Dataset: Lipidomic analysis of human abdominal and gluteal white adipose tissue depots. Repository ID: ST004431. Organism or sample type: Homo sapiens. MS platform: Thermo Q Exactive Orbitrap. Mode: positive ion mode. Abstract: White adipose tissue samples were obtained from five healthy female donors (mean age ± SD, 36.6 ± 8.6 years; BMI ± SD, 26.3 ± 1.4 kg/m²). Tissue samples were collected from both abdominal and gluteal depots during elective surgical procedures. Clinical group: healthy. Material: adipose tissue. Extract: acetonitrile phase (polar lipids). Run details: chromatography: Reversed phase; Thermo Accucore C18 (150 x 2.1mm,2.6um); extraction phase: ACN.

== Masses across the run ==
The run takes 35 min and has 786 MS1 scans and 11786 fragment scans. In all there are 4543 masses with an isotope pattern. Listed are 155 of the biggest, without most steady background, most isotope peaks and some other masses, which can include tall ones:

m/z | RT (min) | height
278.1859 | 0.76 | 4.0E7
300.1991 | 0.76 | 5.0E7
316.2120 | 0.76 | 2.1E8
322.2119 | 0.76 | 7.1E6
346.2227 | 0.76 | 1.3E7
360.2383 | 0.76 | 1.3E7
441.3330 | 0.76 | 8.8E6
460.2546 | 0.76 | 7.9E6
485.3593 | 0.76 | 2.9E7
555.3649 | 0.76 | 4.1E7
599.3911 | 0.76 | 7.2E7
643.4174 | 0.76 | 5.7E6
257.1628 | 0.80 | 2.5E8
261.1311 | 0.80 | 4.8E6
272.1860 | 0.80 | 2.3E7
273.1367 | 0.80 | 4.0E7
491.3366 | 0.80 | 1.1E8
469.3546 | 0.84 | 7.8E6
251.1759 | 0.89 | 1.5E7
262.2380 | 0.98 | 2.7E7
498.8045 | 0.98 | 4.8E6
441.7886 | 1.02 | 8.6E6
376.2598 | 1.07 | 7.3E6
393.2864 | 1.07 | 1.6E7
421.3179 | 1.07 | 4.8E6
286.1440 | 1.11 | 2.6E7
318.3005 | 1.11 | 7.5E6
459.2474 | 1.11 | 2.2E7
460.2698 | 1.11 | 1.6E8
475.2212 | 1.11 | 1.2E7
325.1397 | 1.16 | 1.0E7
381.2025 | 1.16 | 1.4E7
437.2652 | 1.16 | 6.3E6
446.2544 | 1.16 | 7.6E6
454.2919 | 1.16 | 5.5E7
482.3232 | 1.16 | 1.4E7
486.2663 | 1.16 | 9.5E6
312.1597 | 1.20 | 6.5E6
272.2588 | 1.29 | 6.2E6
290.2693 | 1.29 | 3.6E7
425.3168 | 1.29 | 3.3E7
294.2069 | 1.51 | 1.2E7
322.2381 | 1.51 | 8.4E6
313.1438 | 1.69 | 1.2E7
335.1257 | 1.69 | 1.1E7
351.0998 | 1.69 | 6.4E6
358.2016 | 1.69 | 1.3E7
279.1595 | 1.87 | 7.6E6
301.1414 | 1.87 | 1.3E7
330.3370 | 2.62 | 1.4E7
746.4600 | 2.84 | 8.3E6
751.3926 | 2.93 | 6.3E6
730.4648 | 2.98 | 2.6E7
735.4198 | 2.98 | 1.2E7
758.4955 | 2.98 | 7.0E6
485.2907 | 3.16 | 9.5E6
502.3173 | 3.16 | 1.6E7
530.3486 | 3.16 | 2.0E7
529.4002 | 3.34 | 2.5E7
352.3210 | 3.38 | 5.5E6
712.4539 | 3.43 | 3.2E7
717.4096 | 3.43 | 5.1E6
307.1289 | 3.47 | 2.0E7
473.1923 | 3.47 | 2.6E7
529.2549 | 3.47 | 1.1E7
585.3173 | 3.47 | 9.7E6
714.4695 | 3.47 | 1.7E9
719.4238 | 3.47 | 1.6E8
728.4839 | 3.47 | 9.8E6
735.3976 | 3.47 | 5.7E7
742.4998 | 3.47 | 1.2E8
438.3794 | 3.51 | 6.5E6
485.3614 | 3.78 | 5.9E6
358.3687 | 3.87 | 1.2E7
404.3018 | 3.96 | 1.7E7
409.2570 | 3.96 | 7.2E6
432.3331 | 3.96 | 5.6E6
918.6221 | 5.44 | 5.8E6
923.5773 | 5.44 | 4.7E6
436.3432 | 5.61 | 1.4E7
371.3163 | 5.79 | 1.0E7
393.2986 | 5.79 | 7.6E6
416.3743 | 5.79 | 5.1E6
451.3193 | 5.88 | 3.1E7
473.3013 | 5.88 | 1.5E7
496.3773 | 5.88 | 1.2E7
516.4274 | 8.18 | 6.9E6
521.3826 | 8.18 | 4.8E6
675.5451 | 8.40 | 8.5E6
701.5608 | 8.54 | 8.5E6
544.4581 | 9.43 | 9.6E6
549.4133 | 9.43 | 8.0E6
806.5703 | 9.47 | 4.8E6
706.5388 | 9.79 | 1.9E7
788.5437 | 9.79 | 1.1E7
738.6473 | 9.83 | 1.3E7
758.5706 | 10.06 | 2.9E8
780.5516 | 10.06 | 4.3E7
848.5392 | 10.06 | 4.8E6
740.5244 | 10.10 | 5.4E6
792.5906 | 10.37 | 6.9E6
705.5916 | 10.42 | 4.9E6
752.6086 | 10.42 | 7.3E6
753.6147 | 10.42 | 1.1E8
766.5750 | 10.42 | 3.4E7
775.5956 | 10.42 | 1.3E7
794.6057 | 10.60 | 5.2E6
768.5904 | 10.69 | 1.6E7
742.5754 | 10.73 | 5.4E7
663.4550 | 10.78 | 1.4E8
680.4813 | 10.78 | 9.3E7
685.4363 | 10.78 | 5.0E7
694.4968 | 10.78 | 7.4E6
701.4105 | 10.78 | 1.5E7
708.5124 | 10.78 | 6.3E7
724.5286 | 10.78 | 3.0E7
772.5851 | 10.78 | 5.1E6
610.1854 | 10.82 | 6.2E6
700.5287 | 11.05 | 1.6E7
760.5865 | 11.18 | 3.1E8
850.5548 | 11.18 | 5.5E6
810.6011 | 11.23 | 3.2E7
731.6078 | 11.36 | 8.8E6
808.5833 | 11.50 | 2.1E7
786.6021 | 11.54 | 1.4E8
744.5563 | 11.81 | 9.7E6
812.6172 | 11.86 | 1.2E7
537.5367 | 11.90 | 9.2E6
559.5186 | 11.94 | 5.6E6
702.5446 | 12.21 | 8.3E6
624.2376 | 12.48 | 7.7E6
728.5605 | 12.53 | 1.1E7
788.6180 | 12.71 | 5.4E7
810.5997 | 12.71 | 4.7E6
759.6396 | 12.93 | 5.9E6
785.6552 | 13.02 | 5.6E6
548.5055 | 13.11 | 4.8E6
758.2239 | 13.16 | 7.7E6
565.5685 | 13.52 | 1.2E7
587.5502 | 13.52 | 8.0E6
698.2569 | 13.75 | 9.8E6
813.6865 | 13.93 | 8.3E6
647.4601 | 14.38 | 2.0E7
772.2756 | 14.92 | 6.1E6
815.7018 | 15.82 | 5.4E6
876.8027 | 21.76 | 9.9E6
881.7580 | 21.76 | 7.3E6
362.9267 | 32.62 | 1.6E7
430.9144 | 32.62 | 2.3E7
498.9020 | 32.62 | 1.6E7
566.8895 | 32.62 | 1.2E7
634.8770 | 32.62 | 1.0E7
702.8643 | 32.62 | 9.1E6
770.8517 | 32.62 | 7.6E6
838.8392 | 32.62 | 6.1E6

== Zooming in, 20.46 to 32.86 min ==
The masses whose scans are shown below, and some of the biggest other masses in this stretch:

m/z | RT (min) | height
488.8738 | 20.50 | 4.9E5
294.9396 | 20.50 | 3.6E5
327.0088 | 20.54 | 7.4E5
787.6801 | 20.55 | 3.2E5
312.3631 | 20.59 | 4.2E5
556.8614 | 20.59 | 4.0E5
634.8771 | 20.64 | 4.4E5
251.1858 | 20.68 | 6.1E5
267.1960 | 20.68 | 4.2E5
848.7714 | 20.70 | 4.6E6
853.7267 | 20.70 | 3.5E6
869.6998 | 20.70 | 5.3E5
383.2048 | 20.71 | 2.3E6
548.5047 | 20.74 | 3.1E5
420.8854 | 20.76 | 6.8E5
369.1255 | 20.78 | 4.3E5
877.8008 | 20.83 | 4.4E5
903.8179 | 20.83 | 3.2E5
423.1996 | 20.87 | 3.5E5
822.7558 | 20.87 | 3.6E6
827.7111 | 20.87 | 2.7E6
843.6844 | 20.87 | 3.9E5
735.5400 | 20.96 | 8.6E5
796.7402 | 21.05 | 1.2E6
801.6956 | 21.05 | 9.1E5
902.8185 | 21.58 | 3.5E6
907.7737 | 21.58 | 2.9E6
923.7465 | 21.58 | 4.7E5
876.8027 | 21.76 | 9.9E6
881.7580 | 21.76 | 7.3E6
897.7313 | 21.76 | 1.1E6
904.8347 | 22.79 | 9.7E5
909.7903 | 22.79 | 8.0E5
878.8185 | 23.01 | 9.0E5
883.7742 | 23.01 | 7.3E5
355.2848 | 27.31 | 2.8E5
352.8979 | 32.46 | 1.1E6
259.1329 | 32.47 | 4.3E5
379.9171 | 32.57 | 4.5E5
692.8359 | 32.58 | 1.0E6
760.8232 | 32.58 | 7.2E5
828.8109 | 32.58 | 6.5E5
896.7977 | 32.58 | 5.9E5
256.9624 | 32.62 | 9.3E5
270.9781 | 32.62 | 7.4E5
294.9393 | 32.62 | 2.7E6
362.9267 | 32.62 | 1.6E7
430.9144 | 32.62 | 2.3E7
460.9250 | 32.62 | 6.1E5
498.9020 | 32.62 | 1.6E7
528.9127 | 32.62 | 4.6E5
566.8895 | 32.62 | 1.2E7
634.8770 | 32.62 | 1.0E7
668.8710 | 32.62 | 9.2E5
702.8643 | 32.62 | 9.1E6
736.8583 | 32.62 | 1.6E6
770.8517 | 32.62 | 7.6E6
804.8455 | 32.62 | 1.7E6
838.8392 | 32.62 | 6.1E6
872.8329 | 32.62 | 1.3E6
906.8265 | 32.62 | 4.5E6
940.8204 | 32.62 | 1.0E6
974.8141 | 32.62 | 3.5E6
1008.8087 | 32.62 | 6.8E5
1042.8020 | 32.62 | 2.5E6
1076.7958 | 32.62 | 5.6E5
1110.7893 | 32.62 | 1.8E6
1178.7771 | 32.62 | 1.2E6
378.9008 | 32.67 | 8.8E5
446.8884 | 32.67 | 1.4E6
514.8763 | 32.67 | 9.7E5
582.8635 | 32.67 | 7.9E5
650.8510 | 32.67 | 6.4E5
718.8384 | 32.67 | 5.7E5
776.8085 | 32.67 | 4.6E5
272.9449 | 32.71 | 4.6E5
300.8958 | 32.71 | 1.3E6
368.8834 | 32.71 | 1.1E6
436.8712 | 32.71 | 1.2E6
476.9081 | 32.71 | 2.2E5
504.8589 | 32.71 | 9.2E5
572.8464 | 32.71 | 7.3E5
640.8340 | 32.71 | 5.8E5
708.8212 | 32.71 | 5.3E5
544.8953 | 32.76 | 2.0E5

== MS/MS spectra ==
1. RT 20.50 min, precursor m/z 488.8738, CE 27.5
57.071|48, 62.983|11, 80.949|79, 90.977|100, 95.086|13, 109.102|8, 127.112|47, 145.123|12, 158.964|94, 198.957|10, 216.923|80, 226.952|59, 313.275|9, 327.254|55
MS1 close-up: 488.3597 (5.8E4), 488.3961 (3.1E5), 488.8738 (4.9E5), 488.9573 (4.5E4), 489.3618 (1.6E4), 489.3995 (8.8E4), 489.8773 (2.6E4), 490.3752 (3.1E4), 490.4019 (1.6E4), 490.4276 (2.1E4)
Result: Reads as inorganic or metal-containing ion. Confidence 0.80.

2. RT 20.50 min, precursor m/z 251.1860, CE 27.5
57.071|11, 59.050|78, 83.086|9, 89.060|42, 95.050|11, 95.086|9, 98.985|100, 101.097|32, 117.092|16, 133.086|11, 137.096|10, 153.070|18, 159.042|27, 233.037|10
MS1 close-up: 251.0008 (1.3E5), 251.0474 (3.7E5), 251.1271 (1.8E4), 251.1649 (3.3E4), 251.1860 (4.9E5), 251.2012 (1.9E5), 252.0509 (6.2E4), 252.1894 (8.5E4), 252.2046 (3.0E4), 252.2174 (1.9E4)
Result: Likely formula C12H26O5 ([M+H]+, ion C12H27O5+). Confidence 0.96. The spectrum may be mixed.
Fragment ions:
- 137.096 = C9H13O+
- 133.086 = C6H13O3+ (loss of C6H14O2)
- 117.092 = C6H13O2+ (loss of C6H14O3)
- 101.097 = C6H13O+ (loss of C6H14O4)
- 95.086 = C7H11+
- 95.050 = C6H7O+
- 89.060 = C4H9O2+ (loss of C8H18O3)
- 83.086 = C6H11+
- 59.050 = C3H7O+ (loss of C9H20O4)
- 57.071 = C4H9+ (loss of C8H18O5)

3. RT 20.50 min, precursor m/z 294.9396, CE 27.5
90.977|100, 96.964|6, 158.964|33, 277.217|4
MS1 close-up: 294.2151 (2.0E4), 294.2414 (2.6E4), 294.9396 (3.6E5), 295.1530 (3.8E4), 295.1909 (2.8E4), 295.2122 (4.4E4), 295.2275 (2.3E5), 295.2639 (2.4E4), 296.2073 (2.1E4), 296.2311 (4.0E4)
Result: Reads as salt cluster ion. Confidence 0.97. The spectrum may be mixed.

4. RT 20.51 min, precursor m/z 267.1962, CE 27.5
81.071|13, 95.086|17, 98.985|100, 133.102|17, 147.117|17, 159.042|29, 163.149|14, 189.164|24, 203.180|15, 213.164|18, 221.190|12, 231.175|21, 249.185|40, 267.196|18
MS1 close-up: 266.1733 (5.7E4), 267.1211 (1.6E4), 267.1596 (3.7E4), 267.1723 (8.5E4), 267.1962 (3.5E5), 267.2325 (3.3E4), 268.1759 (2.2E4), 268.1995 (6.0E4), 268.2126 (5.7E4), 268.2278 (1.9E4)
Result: The ion is C16H27O3+. Confidence 0.96.
Fragment ions:
- 267.196 = C16H27O3+ precursor
- 249.185 = C16H25O2+ (loss of H2O)
- 231.175 = C16H23O+ (loss of 2 H2O)
- 221.190 = C15H25O+ (loss of CH2O2)
- 213.164 = C16H21+ (loss of 3 H2O)
- 203.180 = C15H23+ (loss of CH2O2 + H2O)
- 189.164 = C14H21+ (loss of C2H6O3)
- 163.149 = C12H19+ (loss of C4H8O3)
- 147.117 = C11H15+ (loss of C5H12O3)
- 133.102 = C10H13+ (loss of C6H14O3)
- 95.086 = C7H11+ (loss of C9H16O3)
- 81.071 = C6H9+ (loss of C10H18O3)

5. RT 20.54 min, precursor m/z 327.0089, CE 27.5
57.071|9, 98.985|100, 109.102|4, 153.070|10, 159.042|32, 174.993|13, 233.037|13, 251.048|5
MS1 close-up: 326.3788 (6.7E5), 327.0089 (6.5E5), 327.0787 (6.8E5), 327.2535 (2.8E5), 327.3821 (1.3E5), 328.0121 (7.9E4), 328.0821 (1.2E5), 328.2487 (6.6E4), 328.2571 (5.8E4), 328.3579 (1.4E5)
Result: Ion formula probably C9H19Cl3O4P+. The spectrum may be mixed.

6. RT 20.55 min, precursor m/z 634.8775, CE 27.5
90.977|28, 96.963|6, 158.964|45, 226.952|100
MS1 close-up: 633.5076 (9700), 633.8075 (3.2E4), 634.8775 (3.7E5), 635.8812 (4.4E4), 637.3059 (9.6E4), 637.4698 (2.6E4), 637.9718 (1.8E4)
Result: Reads as salt cluster ion. Confidence 0.80.

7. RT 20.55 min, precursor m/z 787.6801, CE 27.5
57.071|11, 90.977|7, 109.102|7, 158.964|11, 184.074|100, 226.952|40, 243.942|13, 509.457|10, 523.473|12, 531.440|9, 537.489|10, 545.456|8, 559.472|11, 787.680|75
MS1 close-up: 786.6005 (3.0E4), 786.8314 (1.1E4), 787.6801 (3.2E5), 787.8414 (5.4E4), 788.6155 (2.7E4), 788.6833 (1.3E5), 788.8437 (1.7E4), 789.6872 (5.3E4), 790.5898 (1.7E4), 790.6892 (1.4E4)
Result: By mass alone: 109.102 C8H13+. No confident formula. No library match.

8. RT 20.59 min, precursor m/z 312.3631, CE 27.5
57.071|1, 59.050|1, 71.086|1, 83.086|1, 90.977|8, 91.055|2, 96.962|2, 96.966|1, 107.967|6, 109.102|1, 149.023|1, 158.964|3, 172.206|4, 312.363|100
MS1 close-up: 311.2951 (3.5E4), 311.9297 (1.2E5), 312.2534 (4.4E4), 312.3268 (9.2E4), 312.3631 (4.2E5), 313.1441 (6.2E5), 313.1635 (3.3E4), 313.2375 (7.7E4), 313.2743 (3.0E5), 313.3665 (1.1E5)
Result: Ion formula probably C21H46N+. A better scan would help confirm this.

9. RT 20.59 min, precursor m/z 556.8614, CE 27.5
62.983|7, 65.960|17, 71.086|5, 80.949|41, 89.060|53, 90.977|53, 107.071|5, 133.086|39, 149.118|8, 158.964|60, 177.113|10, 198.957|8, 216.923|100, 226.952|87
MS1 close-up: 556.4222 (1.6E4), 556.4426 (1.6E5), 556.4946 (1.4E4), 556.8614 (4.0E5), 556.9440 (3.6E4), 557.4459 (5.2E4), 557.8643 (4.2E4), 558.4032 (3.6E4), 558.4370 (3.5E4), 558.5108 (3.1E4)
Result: Reads as inorganic or metal-containing ion. Confidence 0.80.

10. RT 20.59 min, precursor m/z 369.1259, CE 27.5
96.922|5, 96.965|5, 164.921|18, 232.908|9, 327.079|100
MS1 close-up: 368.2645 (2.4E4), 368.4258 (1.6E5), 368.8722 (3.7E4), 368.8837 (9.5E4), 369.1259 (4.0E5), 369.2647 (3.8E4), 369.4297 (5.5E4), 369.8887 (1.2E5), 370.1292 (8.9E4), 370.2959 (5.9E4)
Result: Tentatively 2-Isopropylphenyl diphenyl phosphate, CC(C)c1ccccc1OP(=O)(Oc1ccccc1)Oc1ccccc1 (C21H21O4P, [M+H]+). Confidence 0.55.
Fragment ions:
- 327.079 = C18H16O4P+ (loss of C3H6)
Possible structures for C21H21O4P [M+H]+ (probability):
- 2-Isopropylphenyl diphenyl phosphate, CC(C)c1ccccc1OP(=O)(Oc1ccccc1)Oc1ccccc1 (55%)
- diphenyl (4-propan-2-ylphenyl) phosphate, CC(C)c1ccc(OP(=O)(Oc2ccccc2)Oc2ccccc2)cc1 (16%)
- other (29%)

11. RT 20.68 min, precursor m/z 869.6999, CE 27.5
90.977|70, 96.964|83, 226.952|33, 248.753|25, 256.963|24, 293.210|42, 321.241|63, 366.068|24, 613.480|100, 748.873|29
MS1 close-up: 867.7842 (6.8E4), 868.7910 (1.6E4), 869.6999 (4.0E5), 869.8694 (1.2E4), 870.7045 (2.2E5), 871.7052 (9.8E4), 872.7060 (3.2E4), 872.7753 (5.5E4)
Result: The ion is C53H98KO6+. Another ion of the same compound would help confirm this.

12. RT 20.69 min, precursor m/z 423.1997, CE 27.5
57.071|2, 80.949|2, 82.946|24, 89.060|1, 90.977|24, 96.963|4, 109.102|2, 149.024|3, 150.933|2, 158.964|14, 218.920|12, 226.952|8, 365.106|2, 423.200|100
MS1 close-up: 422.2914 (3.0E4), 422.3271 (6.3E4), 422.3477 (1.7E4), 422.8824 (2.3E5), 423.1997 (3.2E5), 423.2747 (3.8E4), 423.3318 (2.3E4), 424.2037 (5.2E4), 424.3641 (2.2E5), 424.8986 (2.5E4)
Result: The ion is C20H32NaO8+. Another ion of the same compound would help confirm this.

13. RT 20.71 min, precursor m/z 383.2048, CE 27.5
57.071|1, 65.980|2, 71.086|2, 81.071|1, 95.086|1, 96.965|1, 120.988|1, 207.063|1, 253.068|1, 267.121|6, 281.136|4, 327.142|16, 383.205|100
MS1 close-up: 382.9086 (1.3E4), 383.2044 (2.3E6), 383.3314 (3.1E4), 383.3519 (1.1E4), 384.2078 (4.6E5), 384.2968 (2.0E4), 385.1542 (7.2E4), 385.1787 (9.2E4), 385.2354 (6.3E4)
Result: [M+Na]+ of C18H32O7, probably Tributyl citrate, CCCCOC(=O)CC(O)(CC(=O)OCCCC)C(=O)OCCCC. Confidence 0.88.
Fragment ions:
- 383.205 = C18H32NaO7+ precursor
- 327.142 = C14H24NaO7+ (loss of C4H8)
- 281.136 = C13H22NaO5+ (loss of C5H10O2)
- 267.121 = C12H20NaO5+ (loss of C6H12O2)
- 253.068 = C10H14NaO6+ (loss of C8H18O)
- 207.063 = C9H12NaO4+ (loss of C9H20O3)
- 95.086 = C7H11+
- 81.071 = C6H9+
- 71.086 = C5H11+
- 57.071 = C4H9+ (*CCCC)
Possible structures for C18H32O7 [M+Na]+ (probability):
- Tributyl citrate, CCCCOC(=O)CC(O)(CC(=O)OCCCC)C(=O)OCCCC (88%)
- tris(2-methylpropyl) 2-hydroxypropane-1,2,3-tricarboxylate, CC(C)COC(=O)CC(O)(CC(=O)OCC(C)C)C(=O)OCC(C)C (6%)
- other (6%)

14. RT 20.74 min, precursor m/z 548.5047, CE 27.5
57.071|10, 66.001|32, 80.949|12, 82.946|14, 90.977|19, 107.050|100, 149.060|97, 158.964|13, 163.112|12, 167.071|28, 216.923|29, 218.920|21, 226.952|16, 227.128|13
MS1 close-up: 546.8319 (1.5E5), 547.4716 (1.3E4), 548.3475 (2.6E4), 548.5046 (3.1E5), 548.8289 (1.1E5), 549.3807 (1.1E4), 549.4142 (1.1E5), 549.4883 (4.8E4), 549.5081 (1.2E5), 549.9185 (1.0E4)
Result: Ion formula probably C35H66NO3+. The call may need more than this one scan. Confidence 0.83.
Fragment ions:
- 167.071 = C9H11O3+
- 163.112 = C11H15O+
- 149.060 = C9H9O2+
- 107.050 = C7H7O+
- 57.071 = C4H9+
Possible structures for C35H62O3 [M+NH4]+ (probability):
- docosyl 3-(3-tert-butyl-4-hydroxyphenyl)propanoate, CCCCCCCCCCCCCCCCCCCCCCOC(=O)CCc1ccc(O)c(C(C)(C)C)c1 (24%)
- Irganox 1076, CCCCCCCCCCCCCCCCCCOC(=O)CCc1cc(C(C)(C)C)c(O)c(C(C)(C)C)c1 (10%)
- octadecyl 3-(2,5-ditert-butyl-4-hydroxyphenyl)propanoate, CCCCCCCCCCCCCCCCCCOC(=O)CCc1cc(C(C)(C)C)c(O)cc1C(C)(C)C (3%)
- other (63%)

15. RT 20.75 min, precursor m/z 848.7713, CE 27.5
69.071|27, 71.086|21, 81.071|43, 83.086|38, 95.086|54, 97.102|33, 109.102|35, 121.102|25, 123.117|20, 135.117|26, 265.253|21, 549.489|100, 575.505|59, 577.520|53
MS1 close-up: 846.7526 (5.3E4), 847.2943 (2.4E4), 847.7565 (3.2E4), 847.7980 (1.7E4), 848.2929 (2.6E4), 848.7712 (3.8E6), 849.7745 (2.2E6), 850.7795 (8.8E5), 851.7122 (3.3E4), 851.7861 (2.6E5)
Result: Appears at about the same time as scan 11, and the two masses fit one molecule, C53H98O6, as [M+K]+ there and [M+NH4]+ here. triacylglycerol; TG 50:2; C53H98O6; [M+NH4]+. Only the total of carbons and double bonds is known.
Fragment ions:
- 577.520 = C37H69O4+
- 575.505 = C37H67O4+
- 549.489 = C35H65O4+
- 265.253 = C18H33O+
- 135.117 = C10H15+
- 123.117 = C9H15+
- 121.102 = C9H13+
- 109.102 = C8H13+
- 97.102 = C7H13+
- 95.086 = C7H11+
- 83.086 = C6H11+
- 81.071 = C6H9+
- 71.086 = C5H11+
- 69.071 = C5H9+

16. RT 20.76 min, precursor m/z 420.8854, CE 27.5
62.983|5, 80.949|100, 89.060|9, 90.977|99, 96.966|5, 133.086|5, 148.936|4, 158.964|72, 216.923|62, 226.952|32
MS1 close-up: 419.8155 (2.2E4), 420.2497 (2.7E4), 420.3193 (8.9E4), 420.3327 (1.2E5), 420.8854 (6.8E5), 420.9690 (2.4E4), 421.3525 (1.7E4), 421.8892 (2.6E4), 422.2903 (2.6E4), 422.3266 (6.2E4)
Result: Reads as inorganic or metal-containing ion. Confidence 0.80.

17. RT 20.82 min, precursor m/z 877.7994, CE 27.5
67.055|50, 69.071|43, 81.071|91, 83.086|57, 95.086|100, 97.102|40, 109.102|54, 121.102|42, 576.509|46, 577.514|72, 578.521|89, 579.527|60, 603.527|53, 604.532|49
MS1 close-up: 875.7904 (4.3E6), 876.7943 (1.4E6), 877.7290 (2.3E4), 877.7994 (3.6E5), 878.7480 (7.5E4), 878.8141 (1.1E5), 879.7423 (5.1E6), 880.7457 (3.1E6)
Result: Ion formula probably C54H105N2O6+. Another ion of the same compound would help confirm this. Confidence 0.76.
Fragment ions:
- 604.532 = C38H70NO4+
- 121.102 = C9H13+
- 109.102 = C8H13+
- 97.102 = C7H13+
- 95.086 = C7H11+
- 83.086 = C6H11+
- 81.071 = C6H9+
- 69.071 = C5H9+
- 67.055 = C5H7+

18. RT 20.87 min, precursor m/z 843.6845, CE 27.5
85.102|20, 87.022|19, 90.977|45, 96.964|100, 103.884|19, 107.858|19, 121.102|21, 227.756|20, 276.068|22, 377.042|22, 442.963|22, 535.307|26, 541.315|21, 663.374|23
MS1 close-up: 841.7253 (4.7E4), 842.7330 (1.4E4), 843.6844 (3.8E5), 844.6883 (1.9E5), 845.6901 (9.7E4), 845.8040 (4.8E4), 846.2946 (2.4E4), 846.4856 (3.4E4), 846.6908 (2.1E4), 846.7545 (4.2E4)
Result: The ion is C51H96KO6+. Another ion of the same compound would help confirm this. Much of the strong signal is not assigned to this ion.

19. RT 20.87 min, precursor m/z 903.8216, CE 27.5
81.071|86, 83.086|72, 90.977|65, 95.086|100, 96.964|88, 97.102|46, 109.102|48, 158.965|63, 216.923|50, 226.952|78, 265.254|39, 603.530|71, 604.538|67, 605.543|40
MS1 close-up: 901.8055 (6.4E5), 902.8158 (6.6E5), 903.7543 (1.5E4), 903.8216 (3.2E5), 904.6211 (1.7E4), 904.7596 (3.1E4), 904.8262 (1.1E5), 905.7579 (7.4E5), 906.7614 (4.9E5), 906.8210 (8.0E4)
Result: By mass alone: 109.102 C8H13+, 97.102 C7H13+, 95.086 C7H11+, 83.086 C6H11+, 81.071 C6H9+. No confident formula. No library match.

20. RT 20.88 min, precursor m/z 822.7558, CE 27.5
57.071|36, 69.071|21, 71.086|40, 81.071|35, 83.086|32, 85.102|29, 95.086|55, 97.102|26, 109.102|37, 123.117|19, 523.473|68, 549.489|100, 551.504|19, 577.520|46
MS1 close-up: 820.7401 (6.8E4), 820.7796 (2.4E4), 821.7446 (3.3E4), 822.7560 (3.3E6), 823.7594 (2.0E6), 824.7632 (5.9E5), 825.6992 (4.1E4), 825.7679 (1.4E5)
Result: Comes out with scan 18, and together they fit one molecule, C51H96O6, as [M+K]+ there and [M+NH4]+ here. triacylglycerol; TG 48:1; C51H96O6; [M+NH4]+.
Fragment ions:
- 577.520 = C37H69O4+
- 551.504 = C35H67O4+
- 549.489 = C35H65O4+
- 523.473 = C33H63O4+
- 123.117 = C9H15+
- 109.102 = C8H13+
- 97.102 = C7H13+
- 95.086 = C7H11+
- 85.102 = C6H13+
- 83.086 = C6H11+
- 81.071 = C6H9+
- 71.086 = C5H11+
- 69.071 = C5H9+
- 57.071 = C4H9+

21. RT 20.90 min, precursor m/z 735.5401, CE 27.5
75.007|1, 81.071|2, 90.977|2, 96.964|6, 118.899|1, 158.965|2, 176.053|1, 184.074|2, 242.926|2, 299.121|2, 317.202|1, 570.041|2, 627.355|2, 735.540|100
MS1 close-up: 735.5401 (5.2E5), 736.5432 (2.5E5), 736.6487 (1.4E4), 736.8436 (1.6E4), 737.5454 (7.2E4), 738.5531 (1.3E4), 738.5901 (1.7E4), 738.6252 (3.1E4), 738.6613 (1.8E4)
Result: By mass alone: 81.071 C6H9+. No confident formula. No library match.

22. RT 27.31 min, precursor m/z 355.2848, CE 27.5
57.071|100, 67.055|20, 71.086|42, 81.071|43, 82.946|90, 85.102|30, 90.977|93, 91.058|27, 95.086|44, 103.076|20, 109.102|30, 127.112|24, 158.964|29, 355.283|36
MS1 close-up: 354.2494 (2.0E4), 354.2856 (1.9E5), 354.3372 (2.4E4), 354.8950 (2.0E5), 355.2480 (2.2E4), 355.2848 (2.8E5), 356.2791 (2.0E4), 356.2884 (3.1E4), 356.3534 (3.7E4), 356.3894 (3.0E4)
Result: The ion is C21H39O4+. Possibly formed in the source. Confidence 0.98.
Fragment ions:
- 355.283 = C21H39O4+ precursor
- 127.112 = C8H15O+
- 109.102 = C8H13+
- 103.076 = C5H11O2+
- 95.086 = C7H11+
- 85.102 = C6H13+
- 81.071 = C6H9+
- 71.086 = C5H11+
- 67.055 = C5H7+
- 57.071 = C4H9+

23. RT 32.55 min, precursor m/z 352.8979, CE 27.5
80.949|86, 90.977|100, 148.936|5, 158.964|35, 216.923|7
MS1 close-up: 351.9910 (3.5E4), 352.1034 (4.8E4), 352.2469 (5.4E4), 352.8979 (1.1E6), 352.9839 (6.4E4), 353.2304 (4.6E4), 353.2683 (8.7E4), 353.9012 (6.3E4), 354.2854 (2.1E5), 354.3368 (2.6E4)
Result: Reads as inorganic or metal-containing ion. Confidence 0.80.

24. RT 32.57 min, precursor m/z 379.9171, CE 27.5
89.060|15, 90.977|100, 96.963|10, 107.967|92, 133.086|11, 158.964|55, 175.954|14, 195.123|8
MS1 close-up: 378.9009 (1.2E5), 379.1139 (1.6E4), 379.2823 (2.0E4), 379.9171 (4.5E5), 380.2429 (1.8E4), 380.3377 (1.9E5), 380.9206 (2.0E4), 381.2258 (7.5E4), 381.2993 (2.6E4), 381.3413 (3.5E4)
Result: Probably not a sample metabolite as such: salt cluster ion, C4H4NO11Na6+. Confidence 0.87.

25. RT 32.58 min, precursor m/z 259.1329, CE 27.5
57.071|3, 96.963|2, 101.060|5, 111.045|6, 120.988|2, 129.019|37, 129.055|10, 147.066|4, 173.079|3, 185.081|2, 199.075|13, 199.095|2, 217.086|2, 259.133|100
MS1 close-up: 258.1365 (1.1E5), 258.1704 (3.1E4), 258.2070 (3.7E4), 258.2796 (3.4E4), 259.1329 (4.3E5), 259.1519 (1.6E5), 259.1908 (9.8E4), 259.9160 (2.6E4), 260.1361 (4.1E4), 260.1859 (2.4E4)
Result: Probably not a sample metabolite as such: magnesium adduct ion, MgC10H23N2O2S+. Confidence 0.69.

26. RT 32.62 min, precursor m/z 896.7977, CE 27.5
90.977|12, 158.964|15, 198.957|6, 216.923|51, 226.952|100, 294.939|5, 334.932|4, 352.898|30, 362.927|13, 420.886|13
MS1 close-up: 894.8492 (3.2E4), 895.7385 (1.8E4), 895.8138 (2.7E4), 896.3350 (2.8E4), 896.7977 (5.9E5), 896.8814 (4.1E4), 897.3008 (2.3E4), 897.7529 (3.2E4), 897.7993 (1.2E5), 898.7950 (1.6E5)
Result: Probably not a sample metabolite as such: salt cluster ion, C12H12O24ClNa14+. Confidence 0.86.

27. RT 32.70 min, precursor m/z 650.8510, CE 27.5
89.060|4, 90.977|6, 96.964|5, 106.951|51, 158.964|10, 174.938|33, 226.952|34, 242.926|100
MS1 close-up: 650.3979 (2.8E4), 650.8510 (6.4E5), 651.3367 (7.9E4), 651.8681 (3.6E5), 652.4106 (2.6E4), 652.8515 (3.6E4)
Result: Reads as inorganic or metal-containing ion. Confidence 0.80.

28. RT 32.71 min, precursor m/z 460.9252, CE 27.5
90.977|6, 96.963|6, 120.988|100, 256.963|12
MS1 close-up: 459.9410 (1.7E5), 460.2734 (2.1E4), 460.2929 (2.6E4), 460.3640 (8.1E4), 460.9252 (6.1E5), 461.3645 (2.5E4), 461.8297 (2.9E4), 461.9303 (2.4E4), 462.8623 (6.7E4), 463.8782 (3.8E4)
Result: Reads as inorganic or metal-containing ion. Confidence 0.80.

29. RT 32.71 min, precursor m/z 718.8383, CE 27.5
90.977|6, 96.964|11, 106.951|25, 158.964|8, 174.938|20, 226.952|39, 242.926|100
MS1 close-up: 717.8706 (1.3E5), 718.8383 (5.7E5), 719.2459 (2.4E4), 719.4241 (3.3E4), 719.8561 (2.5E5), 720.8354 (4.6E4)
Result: Probably not a sample metabolite as such: salt cluster ion, C10O10F15Na5K+. Confidence 0.52.

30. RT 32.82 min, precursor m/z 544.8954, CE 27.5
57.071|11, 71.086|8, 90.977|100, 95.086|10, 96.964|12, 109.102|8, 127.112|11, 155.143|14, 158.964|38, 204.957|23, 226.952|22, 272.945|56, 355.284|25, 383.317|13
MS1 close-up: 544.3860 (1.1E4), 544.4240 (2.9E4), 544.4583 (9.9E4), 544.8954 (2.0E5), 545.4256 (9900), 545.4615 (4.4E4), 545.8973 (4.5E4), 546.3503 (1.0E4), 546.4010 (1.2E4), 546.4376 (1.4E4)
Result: By mass alone: 155.143 C10H19O+, 127.112 C8H15O+, 109.102 C8H13+, 95.086 C7H11+. No confident formula. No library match.

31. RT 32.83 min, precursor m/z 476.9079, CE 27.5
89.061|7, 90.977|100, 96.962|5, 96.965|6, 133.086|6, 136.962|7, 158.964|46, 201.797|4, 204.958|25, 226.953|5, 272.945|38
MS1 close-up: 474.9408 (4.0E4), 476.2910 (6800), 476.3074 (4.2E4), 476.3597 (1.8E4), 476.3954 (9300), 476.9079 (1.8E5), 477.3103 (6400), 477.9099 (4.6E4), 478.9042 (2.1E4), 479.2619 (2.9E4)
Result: Reads as inorganic or metal-containing ion. Confidence 0.80.

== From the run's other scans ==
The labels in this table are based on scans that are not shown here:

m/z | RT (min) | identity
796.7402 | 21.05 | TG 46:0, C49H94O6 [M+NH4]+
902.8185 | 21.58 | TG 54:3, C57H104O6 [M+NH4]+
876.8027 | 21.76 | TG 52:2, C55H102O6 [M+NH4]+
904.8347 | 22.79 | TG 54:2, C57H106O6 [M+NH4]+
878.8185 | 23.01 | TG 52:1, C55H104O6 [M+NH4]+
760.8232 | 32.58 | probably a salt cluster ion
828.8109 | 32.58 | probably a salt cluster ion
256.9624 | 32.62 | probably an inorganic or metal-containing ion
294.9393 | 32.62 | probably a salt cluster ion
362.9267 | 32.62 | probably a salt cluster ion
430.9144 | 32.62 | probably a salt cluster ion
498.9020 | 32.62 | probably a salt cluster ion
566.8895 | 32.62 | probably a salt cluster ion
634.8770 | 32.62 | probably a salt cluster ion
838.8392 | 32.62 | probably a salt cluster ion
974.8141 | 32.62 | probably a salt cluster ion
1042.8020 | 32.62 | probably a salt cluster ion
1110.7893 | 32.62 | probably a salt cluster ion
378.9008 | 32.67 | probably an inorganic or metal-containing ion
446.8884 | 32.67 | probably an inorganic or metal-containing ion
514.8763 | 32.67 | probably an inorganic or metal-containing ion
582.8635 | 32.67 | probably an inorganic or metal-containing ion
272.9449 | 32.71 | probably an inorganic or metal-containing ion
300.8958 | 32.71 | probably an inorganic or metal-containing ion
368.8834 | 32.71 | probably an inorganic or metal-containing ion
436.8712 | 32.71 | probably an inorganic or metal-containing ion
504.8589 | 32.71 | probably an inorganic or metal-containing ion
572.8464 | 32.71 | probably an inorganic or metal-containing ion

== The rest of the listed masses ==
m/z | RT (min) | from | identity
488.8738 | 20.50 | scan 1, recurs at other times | probably an inorganic or metal-containing ion (perhaps background, or a peak's tail)
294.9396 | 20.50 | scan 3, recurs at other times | probably a salt cluster ion (perhaps background, or a peak's tail)
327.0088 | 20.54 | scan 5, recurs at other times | tentatively C9H19Cl3O4P+ (the spectrum may be mixed) (perhaps background, or a peak's tail)
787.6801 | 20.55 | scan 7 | not assigned
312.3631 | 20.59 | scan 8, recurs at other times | tentatively C21H46N+ (perhaps background, or a peak's tail)
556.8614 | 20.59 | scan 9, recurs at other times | probably an inorganic or metal-containing ion (perhaps background, or a peak's tail)
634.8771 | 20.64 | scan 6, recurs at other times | probably a salt cluster ion (perhaps background, or a peak's tail)
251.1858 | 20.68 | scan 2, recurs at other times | probably C12H26O5 [M+H]+ (the spectrum may be mixed) (perhaps background, or a peak's tail)
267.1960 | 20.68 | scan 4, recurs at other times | C16H27O3+ (perhaps background, or a peak's tail)
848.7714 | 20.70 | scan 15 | TG 50:2, C53H98O6 [M+NH4]+
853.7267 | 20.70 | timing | probably [M+Na]+ of the molecule that gives 848.7714 (TG 50:2)
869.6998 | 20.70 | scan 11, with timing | probably [M+K]+ of the molecule that gives 848.7714 (TG 50:2)
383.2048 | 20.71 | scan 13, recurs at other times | likely Tributyl citrate, C18H32O7 [M+Na]+, usually a lab contaminant (perhaps background, or a peak's tail)
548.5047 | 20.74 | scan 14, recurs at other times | tentatively C35H66NO3+ (perhaps background, or a peak's tail)
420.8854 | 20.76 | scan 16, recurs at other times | probably an inorganic or metal-containing ion (perhaps background, or a peak's tail)
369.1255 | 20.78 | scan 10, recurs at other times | tentatively 2-Isopropylphenyl diphenyl phosphate, C21H21O4P [M+H]+, usually a lab contaminant (perhaps background, or a peak's tail)
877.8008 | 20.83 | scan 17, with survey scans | probably an isotope peak of 874.7871, and not the ion that its scan alone suggests
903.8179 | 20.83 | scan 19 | not assigned
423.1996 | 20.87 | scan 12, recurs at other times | probably C20H32NaO8+ (perhaps background, or a peak's tail)
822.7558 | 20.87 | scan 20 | TG 48:1, C51H96O6 [M+NH4]+
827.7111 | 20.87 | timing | probably [M+Na]+ of the molecule that gives 822.7558 (TG 48:1)
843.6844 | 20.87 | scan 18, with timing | probably [M+K]+ of the molecule that gives 822.7558 (TG 48:1)
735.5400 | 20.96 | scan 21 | not assigned
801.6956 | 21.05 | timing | probably [M+Na]+ of the molecule that gives 796.7402 (TG 46:0)
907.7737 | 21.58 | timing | probably [M+Na]+ of the molecule that gives 902.8185 (TG 54:3)
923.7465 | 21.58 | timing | probably [M+K]+ of the molecule that gives 902.8185 (TG 54:3)
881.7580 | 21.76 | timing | probably [M+Na]+ of the molecule that gives 876.8027 (TG 52:2)
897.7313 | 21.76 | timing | probably [M+K]+ of the molecule that gives 876.8027 (TG 52:2)
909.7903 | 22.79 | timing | probably [M+Na]+ of the molecule that gives 904.8347 (TG 54:2)
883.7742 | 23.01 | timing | probably [M+Na]+ of the molecule that gives 878.8185 (TG 52:1)
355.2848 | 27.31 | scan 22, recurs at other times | probably C21H39O4+ (perhaps background, or a peak's tail)
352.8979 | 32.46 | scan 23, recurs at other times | probably an inorganic or metal-containing ion (perhaps background, or a peak's tail)
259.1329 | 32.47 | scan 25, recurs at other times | probably a magnesium adduct ion (perhaps background, or a peak's tail)
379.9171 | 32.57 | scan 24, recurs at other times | probably a salt cluster ion (perhaps background, or a peak's tail)
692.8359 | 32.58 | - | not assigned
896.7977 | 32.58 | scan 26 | probably a salt cluster ion
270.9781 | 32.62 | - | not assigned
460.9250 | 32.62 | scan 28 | probably an inorganic or metal-containing ion
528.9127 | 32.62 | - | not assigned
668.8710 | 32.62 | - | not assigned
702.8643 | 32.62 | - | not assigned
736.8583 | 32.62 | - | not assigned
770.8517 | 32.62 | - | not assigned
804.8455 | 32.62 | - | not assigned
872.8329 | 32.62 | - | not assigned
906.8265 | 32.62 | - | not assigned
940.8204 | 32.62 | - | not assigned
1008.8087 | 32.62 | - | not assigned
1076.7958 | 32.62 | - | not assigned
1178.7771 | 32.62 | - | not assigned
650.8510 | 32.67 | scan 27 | probably an inorganic or metal-containing ion
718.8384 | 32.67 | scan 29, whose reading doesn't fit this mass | not assigned
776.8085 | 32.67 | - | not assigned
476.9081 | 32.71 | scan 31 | probably an inorganic or metal-containing ion
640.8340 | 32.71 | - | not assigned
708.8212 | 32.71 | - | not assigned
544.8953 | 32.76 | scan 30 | not assigned

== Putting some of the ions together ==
- At 20.70 min, 3 masses probably come from one molecule, TG 50:2 (C53H98O6): 848.7714 [M+NH4]+, 853.7267 [M+Na]+ and 869.6998 [M+K]+.
- At 20.87 min, 3 masses probably come from one molecule, TG 48:1 (C51H96O6): 822.7558 [M+NH4]+, 827.7111 [M+Na]+ and 843.6844 [M+K]+.
- At 21.05 min, 2 masses probably come from one molecule, TG 46:0 (C49H94O6): 796.7402 [M+NH4]+ and 801.6956 [M+Na]+.
- At 21.58 min, 3 masses probably come from one molecule, TG 54:3 (C57H104O6): 902.8185 [M+NH4]+, 907.7737 [M+Na]+ and 923.7465 [M+K]+.
- At 21.76 min, 3 masses probably come from one molecule, TG 52:2 (C55H102O6): 876.8027 [M+NH4]+, 881.7580 [M+Na]+ and 897.7313 [M+K]+.
- At 22.79 min, 2 masses probably come from one molecule, TG 54:2 (C57H106O6): 904.8347 [M+NH4]+ and 909.7903 [M+Na]+.
- At 23.01 min, 2 masses probably come from one molecule, TG 52:1 (C55H104O6): 878.8185 [M+NH4]+ and 883.7742 [M+Na]+.